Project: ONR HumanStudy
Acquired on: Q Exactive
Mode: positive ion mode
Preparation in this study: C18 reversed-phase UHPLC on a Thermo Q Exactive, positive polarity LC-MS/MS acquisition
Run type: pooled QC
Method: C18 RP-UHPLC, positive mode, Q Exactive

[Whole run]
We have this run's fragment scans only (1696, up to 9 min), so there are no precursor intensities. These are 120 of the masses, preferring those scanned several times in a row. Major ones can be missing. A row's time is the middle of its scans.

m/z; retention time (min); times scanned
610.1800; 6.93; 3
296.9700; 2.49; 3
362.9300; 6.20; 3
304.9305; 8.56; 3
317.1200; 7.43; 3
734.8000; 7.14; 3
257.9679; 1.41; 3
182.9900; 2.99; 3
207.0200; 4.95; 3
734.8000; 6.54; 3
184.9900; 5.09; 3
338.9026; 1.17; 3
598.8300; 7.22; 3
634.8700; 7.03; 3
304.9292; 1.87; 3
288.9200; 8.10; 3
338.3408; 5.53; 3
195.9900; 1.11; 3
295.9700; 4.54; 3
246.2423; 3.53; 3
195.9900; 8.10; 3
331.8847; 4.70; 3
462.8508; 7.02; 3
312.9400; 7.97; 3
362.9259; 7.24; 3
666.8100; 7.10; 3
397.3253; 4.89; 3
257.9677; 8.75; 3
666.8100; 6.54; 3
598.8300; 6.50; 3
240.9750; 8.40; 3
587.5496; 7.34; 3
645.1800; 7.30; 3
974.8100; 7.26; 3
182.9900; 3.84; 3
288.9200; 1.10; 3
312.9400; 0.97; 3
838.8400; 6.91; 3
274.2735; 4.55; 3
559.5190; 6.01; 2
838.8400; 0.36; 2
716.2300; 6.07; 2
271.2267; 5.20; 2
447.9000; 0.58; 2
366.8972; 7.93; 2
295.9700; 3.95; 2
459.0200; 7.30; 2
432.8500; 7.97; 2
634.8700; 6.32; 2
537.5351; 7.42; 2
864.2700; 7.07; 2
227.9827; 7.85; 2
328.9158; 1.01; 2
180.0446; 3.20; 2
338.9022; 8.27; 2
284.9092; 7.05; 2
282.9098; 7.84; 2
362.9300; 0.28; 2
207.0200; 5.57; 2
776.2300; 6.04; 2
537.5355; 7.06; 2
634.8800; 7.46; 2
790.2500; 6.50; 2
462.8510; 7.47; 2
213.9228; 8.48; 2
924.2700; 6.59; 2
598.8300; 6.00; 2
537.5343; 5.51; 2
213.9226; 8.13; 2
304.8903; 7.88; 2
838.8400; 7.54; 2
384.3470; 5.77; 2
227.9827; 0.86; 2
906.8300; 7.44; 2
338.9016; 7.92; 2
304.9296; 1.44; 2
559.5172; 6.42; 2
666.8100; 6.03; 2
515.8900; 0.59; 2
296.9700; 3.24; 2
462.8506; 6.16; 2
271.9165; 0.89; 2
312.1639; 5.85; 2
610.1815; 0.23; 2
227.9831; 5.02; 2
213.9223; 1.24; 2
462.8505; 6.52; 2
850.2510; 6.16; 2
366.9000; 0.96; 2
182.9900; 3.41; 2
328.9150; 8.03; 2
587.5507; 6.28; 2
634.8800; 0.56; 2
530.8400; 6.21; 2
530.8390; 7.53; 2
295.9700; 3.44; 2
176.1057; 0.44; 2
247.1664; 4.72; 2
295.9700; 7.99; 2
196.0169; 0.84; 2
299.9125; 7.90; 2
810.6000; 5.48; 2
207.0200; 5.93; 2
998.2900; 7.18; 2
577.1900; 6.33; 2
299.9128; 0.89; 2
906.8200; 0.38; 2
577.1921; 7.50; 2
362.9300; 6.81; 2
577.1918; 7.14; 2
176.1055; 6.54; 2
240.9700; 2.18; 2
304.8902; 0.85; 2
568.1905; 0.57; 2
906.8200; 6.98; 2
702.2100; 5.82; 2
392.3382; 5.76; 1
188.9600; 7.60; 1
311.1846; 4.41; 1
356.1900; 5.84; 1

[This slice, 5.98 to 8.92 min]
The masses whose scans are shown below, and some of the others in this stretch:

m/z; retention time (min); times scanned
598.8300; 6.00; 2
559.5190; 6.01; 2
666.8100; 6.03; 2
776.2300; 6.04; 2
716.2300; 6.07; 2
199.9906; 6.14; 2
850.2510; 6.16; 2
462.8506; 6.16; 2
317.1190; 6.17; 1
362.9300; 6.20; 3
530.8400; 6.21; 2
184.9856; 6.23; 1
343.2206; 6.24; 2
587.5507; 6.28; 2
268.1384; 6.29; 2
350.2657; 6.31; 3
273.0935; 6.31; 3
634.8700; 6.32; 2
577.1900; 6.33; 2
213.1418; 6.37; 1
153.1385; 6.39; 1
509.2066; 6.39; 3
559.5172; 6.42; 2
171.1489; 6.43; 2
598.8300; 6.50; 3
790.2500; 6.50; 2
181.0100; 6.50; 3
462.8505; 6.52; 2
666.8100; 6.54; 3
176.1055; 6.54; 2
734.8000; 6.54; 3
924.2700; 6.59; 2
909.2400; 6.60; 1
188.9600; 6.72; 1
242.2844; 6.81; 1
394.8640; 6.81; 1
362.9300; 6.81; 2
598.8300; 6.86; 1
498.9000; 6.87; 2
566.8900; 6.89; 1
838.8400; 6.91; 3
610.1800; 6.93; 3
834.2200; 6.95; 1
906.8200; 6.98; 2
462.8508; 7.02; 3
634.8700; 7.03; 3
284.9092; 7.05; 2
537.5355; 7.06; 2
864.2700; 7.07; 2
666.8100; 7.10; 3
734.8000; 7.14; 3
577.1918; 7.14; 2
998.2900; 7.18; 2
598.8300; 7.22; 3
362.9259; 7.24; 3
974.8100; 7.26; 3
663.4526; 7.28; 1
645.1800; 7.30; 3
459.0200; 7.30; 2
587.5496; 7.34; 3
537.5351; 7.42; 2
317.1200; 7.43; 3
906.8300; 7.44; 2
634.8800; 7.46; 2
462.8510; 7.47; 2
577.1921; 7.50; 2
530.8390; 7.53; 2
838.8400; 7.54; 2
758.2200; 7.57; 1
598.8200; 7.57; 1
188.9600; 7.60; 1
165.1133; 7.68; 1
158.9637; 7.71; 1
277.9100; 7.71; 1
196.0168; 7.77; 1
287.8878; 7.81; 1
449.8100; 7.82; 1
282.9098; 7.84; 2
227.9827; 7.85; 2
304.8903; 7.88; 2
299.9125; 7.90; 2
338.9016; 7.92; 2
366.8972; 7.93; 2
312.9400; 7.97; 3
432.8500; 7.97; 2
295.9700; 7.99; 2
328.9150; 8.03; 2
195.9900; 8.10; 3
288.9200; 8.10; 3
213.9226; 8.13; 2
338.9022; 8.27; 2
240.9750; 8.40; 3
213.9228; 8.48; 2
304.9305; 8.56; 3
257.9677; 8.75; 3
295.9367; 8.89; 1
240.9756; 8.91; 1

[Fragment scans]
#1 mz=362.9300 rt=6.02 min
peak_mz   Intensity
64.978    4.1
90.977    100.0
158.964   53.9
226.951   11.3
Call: Reads as salt cluster ion.

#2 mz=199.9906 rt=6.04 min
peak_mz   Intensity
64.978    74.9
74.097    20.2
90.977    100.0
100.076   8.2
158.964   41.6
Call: Reads as inorganic or metal-containing ion.

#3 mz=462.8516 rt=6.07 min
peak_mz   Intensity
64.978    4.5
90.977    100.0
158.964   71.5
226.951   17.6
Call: Likely salt cluster ion: C4H8O10Cl2Na6K+.

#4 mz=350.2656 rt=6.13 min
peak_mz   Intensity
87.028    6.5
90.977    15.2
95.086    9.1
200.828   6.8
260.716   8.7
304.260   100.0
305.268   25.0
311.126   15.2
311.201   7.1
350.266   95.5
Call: Ion formula probably C21H36NO3+. A better scan would help confirm this.
Possible structures for C21H35NO3 [M+H]+ (probability):
2-amino-3-(4-dodecoxyphenyl)propanoic acid, CCCCCCCCCCCCOc1ccc(CC(N)C(=O)O)cc1, p=22%
not listed, p=78%
Annotated peaks:
95.086: C7H11+
304.260: C20H34NO+ (loss of CH2O2)
350.266: precursor

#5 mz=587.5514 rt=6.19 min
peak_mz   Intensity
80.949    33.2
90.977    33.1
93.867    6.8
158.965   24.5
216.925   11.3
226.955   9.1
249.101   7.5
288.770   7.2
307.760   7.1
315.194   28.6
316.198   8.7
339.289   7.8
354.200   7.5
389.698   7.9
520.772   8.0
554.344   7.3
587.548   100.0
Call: Ion formula probably C36H72N2NaO2+. Another ion of the same compound would help confirm this.

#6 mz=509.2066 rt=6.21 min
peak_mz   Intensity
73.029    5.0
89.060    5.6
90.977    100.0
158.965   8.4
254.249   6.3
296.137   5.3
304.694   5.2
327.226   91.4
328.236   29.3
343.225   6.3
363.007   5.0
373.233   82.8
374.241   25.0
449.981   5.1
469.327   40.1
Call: No confident formula. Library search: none.

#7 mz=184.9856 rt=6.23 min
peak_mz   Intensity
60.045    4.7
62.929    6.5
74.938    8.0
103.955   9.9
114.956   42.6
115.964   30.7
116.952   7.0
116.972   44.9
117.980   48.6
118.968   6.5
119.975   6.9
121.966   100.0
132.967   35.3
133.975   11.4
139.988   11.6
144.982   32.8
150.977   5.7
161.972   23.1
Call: Reads as inorganic or metal-containing ion.

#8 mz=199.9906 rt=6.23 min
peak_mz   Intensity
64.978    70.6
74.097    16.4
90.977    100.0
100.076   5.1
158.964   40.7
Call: Reads as inorganic or metal-containing ion.

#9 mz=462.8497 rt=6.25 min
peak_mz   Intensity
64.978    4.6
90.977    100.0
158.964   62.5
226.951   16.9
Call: Likely salt cluster ion: C4H8O10Cl2Na6K+.

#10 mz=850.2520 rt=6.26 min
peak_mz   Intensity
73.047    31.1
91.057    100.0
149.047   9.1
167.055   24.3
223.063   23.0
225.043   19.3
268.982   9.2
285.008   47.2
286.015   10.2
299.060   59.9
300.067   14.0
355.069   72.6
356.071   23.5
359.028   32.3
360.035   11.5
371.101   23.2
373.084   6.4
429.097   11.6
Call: Reads as siloxane background ion.

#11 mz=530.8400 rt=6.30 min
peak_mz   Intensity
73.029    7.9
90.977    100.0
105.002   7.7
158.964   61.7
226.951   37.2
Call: Likely salt cluster ion: C5H9O12Cl2Na7K+.

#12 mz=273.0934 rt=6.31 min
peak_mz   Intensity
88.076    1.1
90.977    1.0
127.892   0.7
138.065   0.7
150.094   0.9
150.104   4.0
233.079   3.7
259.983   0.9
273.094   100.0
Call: Ion formula probably C10H18NaO7+. Another ion of the same compound would help confirm this.

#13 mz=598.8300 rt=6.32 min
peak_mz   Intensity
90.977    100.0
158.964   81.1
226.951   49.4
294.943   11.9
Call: Reads as inorganic or metal-containing ion.

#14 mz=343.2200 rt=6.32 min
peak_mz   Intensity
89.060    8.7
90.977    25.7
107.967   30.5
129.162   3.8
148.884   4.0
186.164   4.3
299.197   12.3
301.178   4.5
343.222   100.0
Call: No confident formula. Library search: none.

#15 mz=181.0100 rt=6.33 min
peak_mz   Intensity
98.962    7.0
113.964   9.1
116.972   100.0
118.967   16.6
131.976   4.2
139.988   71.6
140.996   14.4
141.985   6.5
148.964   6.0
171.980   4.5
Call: Reads as inorganic or metal-containing ion.

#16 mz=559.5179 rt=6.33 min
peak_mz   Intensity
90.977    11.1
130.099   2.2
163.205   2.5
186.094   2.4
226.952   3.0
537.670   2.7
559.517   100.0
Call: [M+Na]+ of C34H68N2O2; a weak lead is N-[2-(hexadecanoylamino)ethyl]hexadecanamide, CCCCCCCCCCCCCCCC(=O)NCCNC(=O)CCCCCCCCCCCCCCC or something close to it. Another ion of the same compound would help confirm this.

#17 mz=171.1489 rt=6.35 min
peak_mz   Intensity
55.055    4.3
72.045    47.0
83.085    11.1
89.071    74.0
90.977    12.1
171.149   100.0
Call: [M+H]+ of C9H18N2O, probably 3-Cyclohexyl-1,1-dimethylurea, CN(C)C(=O)NC1CCCCC1.
Possible structures for C9H18N2O [M+H]+ (probability):
3-Cyclohexyl-1,1-dimethylurea, CN(C)C(=O)NC1CCCCC1, p=71%
not listed, p=29%
Annotated peaks:
55.055: C4H7+ (loss of C5H12N2O)
72.045: C3H6NO+ (loss of C6H13N)
83.085: C6H11+ (*C1CCCCC1)
89.071: C3H9N2O+ (loss of C6H10)
171.149: precursor

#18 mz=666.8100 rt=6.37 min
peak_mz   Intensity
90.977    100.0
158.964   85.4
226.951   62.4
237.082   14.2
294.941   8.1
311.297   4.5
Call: Reads as inorganic or metal-containing ion.

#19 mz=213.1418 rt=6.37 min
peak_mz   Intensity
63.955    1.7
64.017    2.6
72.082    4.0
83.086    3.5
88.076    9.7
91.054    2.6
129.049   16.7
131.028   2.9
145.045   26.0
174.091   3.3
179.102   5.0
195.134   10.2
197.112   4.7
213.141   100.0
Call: No confident formula. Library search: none.

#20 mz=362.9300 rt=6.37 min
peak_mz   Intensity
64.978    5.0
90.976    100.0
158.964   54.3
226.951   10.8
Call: Reads as salt cluster ion.

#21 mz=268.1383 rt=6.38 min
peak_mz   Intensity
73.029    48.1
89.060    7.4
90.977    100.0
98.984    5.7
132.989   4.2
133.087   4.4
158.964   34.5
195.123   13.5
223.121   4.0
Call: Ion formula probably C10H22NO7+. A better scan would help confirm this. Some main peaks are unassigned, so the spectrum may be mixed.

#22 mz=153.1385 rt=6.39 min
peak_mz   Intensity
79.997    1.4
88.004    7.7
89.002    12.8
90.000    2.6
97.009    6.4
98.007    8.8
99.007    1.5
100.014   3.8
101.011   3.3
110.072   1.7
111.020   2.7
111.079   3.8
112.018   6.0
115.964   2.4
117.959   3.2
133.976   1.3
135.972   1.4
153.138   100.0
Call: Ion formula C9H17N2+; adduct and structure open. Another ion of the same compound would help confirm this.

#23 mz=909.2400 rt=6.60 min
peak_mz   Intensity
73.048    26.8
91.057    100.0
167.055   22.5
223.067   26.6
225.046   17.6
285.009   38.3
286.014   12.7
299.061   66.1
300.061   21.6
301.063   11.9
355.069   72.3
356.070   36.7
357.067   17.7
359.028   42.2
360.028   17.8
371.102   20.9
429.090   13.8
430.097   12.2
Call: Reads as siloxane background ion.

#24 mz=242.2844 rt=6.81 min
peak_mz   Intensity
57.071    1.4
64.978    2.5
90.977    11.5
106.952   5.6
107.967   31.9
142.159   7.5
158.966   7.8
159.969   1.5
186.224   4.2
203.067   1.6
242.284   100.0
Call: Ion formula C16H36N+; adduct and structure open. A better scan would help confirm this.

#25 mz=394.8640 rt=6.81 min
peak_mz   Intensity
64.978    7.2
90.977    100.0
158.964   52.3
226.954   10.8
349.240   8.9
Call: Reads as inorganic or metal-containing ion.

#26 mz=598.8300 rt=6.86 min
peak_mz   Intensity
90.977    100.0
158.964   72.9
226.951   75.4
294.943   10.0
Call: Reads as inorganic or metal-containing ion.

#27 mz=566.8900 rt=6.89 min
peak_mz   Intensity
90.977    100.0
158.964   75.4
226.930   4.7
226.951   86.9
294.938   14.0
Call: Reads as salt cluster ion.

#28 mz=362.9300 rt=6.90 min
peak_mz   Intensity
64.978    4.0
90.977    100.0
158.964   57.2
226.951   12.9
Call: Reads as salt cluster ion.

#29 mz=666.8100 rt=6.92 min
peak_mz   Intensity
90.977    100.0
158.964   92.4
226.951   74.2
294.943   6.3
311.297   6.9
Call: Reads as inorganic or metal-containing ion.

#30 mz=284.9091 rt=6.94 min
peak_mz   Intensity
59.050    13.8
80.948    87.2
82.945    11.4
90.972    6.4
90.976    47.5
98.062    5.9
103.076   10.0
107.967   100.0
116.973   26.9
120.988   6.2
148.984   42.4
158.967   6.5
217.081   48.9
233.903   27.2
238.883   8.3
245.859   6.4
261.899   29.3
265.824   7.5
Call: Reads as inorganic or metal-containing ion.

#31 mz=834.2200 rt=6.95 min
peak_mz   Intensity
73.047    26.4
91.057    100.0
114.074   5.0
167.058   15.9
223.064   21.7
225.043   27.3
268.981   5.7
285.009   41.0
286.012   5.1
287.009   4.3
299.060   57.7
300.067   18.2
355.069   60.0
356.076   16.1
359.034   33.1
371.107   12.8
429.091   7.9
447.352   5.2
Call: Reads as siloxane background ion.

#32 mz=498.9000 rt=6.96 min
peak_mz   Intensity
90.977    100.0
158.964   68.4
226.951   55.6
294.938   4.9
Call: Reads as salt cluster ion.

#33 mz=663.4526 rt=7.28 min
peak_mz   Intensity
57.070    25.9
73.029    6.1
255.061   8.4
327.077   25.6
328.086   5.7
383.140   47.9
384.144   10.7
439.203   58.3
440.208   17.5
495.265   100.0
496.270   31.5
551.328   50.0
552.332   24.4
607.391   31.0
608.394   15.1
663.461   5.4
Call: Putatively Tris(2,4-di-tert-butylphenyl)phosphate (C42H63O4P, [M+H]+): CC(C)(C)c1ccc(OP(=O)(Oc2ccc(C(C)(C)C)cc2C(C)(C)C)Oc2ccc(C(C)(C)C)cc2C(C)(C)C)c(C(C)(C)C)c1.
Annotated peaks:
383.140: C22H24O4P+
439.203: C26H32O4P+
495.265: C30H40O4P+ (loss of C12H24)
551.328: C34H48O4P+ (loss of C8H16)
607.391: C38H56O4P+ (loss of C4H8)
663.461: precursor

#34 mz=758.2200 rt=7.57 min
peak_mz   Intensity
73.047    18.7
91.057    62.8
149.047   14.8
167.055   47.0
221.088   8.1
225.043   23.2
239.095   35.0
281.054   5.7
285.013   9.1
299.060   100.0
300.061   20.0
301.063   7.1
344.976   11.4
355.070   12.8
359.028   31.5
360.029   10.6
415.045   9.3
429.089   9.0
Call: Reads as siloxane background ion.

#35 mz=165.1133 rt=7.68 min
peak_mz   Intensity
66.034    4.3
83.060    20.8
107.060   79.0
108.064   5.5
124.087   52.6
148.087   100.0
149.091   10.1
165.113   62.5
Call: Ion formula C8H13N4+; adduct and structure open.
Annotated peaks:
66.034: C4H4N+ (loss of C4H9N3)
83.060: C4H7N2+ (loss of C4H6N2)
107.060: C6H7N2+ (loss of C2H6N2)
124.087: C6H10N3+ (loss of C2H3N)
148.087: C8H10N3+ (loss of NH3)
165.113: precursor

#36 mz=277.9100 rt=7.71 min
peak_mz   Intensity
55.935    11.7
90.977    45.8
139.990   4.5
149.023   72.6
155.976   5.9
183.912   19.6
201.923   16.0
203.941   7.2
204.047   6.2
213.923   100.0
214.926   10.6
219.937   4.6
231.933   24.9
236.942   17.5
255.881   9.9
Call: Reads as inorganic or metal-containing ion.

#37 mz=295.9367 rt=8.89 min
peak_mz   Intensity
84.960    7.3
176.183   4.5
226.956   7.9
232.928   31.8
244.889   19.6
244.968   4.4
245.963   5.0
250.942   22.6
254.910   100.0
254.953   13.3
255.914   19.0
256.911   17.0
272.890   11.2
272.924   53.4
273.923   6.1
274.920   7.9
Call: Reads as inorganic or metal-containing ion.

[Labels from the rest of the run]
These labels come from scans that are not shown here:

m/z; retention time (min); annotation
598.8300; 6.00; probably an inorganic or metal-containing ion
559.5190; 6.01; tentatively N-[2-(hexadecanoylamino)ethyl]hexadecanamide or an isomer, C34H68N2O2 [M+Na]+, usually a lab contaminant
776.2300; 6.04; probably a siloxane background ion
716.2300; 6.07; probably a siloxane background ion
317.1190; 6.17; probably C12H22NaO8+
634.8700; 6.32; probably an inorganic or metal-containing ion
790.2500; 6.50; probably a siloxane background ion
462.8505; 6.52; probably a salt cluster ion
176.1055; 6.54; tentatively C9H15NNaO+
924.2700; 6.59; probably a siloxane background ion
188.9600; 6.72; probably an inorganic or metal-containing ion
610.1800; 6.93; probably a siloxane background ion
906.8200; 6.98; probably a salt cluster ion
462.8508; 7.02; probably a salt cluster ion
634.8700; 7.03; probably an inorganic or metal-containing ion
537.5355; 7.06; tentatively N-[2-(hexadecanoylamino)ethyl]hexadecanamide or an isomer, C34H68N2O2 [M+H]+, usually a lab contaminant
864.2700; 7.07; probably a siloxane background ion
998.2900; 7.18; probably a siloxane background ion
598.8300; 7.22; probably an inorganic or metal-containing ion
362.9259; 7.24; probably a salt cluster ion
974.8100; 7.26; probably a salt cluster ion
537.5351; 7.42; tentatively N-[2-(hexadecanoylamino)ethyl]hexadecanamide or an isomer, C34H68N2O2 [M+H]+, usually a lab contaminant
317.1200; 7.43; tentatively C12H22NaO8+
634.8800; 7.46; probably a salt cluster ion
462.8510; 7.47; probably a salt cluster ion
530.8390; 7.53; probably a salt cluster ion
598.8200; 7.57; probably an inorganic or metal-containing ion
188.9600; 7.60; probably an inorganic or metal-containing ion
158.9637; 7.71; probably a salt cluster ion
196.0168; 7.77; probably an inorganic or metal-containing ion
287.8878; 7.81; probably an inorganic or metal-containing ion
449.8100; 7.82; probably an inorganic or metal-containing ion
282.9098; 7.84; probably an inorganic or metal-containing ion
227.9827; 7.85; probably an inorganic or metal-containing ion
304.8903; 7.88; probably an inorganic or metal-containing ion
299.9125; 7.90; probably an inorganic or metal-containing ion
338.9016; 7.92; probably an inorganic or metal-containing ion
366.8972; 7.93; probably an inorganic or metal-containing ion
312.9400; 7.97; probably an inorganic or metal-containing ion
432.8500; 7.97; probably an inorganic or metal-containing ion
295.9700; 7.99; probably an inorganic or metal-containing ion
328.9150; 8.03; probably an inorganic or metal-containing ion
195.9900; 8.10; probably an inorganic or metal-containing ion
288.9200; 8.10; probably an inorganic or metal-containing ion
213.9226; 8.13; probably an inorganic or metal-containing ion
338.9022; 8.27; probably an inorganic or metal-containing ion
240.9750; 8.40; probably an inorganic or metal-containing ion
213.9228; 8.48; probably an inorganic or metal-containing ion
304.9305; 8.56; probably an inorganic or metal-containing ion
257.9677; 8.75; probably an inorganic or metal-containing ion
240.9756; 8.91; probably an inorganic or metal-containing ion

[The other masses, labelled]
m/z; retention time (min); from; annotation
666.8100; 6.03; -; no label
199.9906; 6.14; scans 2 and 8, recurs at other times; probably an inorganic or metal-containing ion (perhaps background, or a peak's tail)
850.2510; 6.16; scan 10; probably a siloxane background ion
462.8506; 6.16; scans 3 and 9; probably a salt cluster ion
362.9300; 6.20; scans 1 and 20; probably a salt cluster ion
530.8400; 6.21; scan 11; probably a salt cluster ion
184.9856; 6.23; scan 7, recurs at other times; probably an inorganic or metal-containing ion (perhaps background, or a peak's tail)
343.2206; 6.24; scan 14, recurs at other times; no label (perhaps background, or a peak's tail)
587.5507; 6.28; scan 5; tentatively C36H72N2NaO2+
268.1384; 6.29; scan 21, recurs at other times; tentatively C10H22NO7+ (the spectrum may be mixed) (perhaps background, or a peak's tail)
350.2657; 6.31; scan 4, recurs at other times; tentatively C21H36NO3+ (perhaps background, or a peak's tail)
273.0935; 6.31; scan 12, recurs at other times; tentatively C10H18NaO7+ (perhaps background, or a peak's tail)
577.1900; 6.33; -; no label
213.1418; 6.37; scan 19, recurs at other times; no label (perhaps background, or a peak's tail)
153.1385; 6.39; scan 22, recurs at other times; probably C9H17N2+ (perhaps background, or a peak's tail)
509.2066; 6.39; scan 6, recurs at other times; no label (perhaps background, or a peak's tail)
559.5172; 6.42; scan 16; tentatively N-[2-(hexadecanoylamino)ethyl]hexadecanamide or an isomer, C34H68N2O2 [M+Na]+, usually a lab contaminant
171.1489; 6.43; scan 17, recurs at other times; likely 3-Cyclohexyl-1,1-dimethylurea, C9H18N2O [M+H]+ (perhaps background, or a peak's tail)
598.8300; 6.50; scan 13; probably an inorganic or metal-containing ion
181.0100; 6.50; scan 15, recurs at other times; probably an inorganic or metal-containing ion (perhaps background, or a peak's tail)
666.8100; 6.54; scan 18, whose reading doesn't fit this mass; no label
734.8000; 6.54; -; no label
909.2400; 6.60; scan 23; probably a siloxane background ion
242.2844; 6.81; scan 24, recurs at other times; probably C16H36N+ (perhaps background, or a peak's tail)
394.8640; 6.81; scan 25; probably an inorganic or metal-containing ion
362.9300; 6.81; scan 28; probably a salt cluster ion
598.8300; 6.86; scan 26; probably an inorganic or metal-containing ion
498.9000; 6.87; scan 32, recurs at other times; probably a salt cluster ion (perhaps background, or a peak's tail)
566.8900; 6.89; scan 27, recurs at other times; probably a salt cluster ion (perhaps background, or a peak's tail)
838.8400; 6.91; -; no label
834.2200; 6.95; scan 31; probably a siloxane background ion
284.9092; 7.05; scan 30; probably an inorganic or metal-containing ion
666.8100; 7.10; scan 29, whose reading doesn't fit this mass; no label
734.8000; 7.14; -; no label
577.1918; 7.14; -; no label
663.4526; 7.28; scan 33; putatively Tris(2,4-di-tert-butylphenyl)phosphate, C42H63O4P [M+H]+, usually a lab contaminant
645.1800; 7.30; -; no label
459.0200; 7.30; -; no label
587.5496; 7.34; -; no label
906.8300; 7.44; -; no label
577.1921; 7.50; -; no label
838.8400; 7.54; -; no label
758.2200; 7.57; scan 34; probably a siloxane background ion
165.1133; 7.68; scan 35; C8H13N4+
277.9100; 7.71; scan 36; probably an inorganic or metal-containing ion
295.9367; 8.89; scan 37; probably an inorganic or metal-containing ion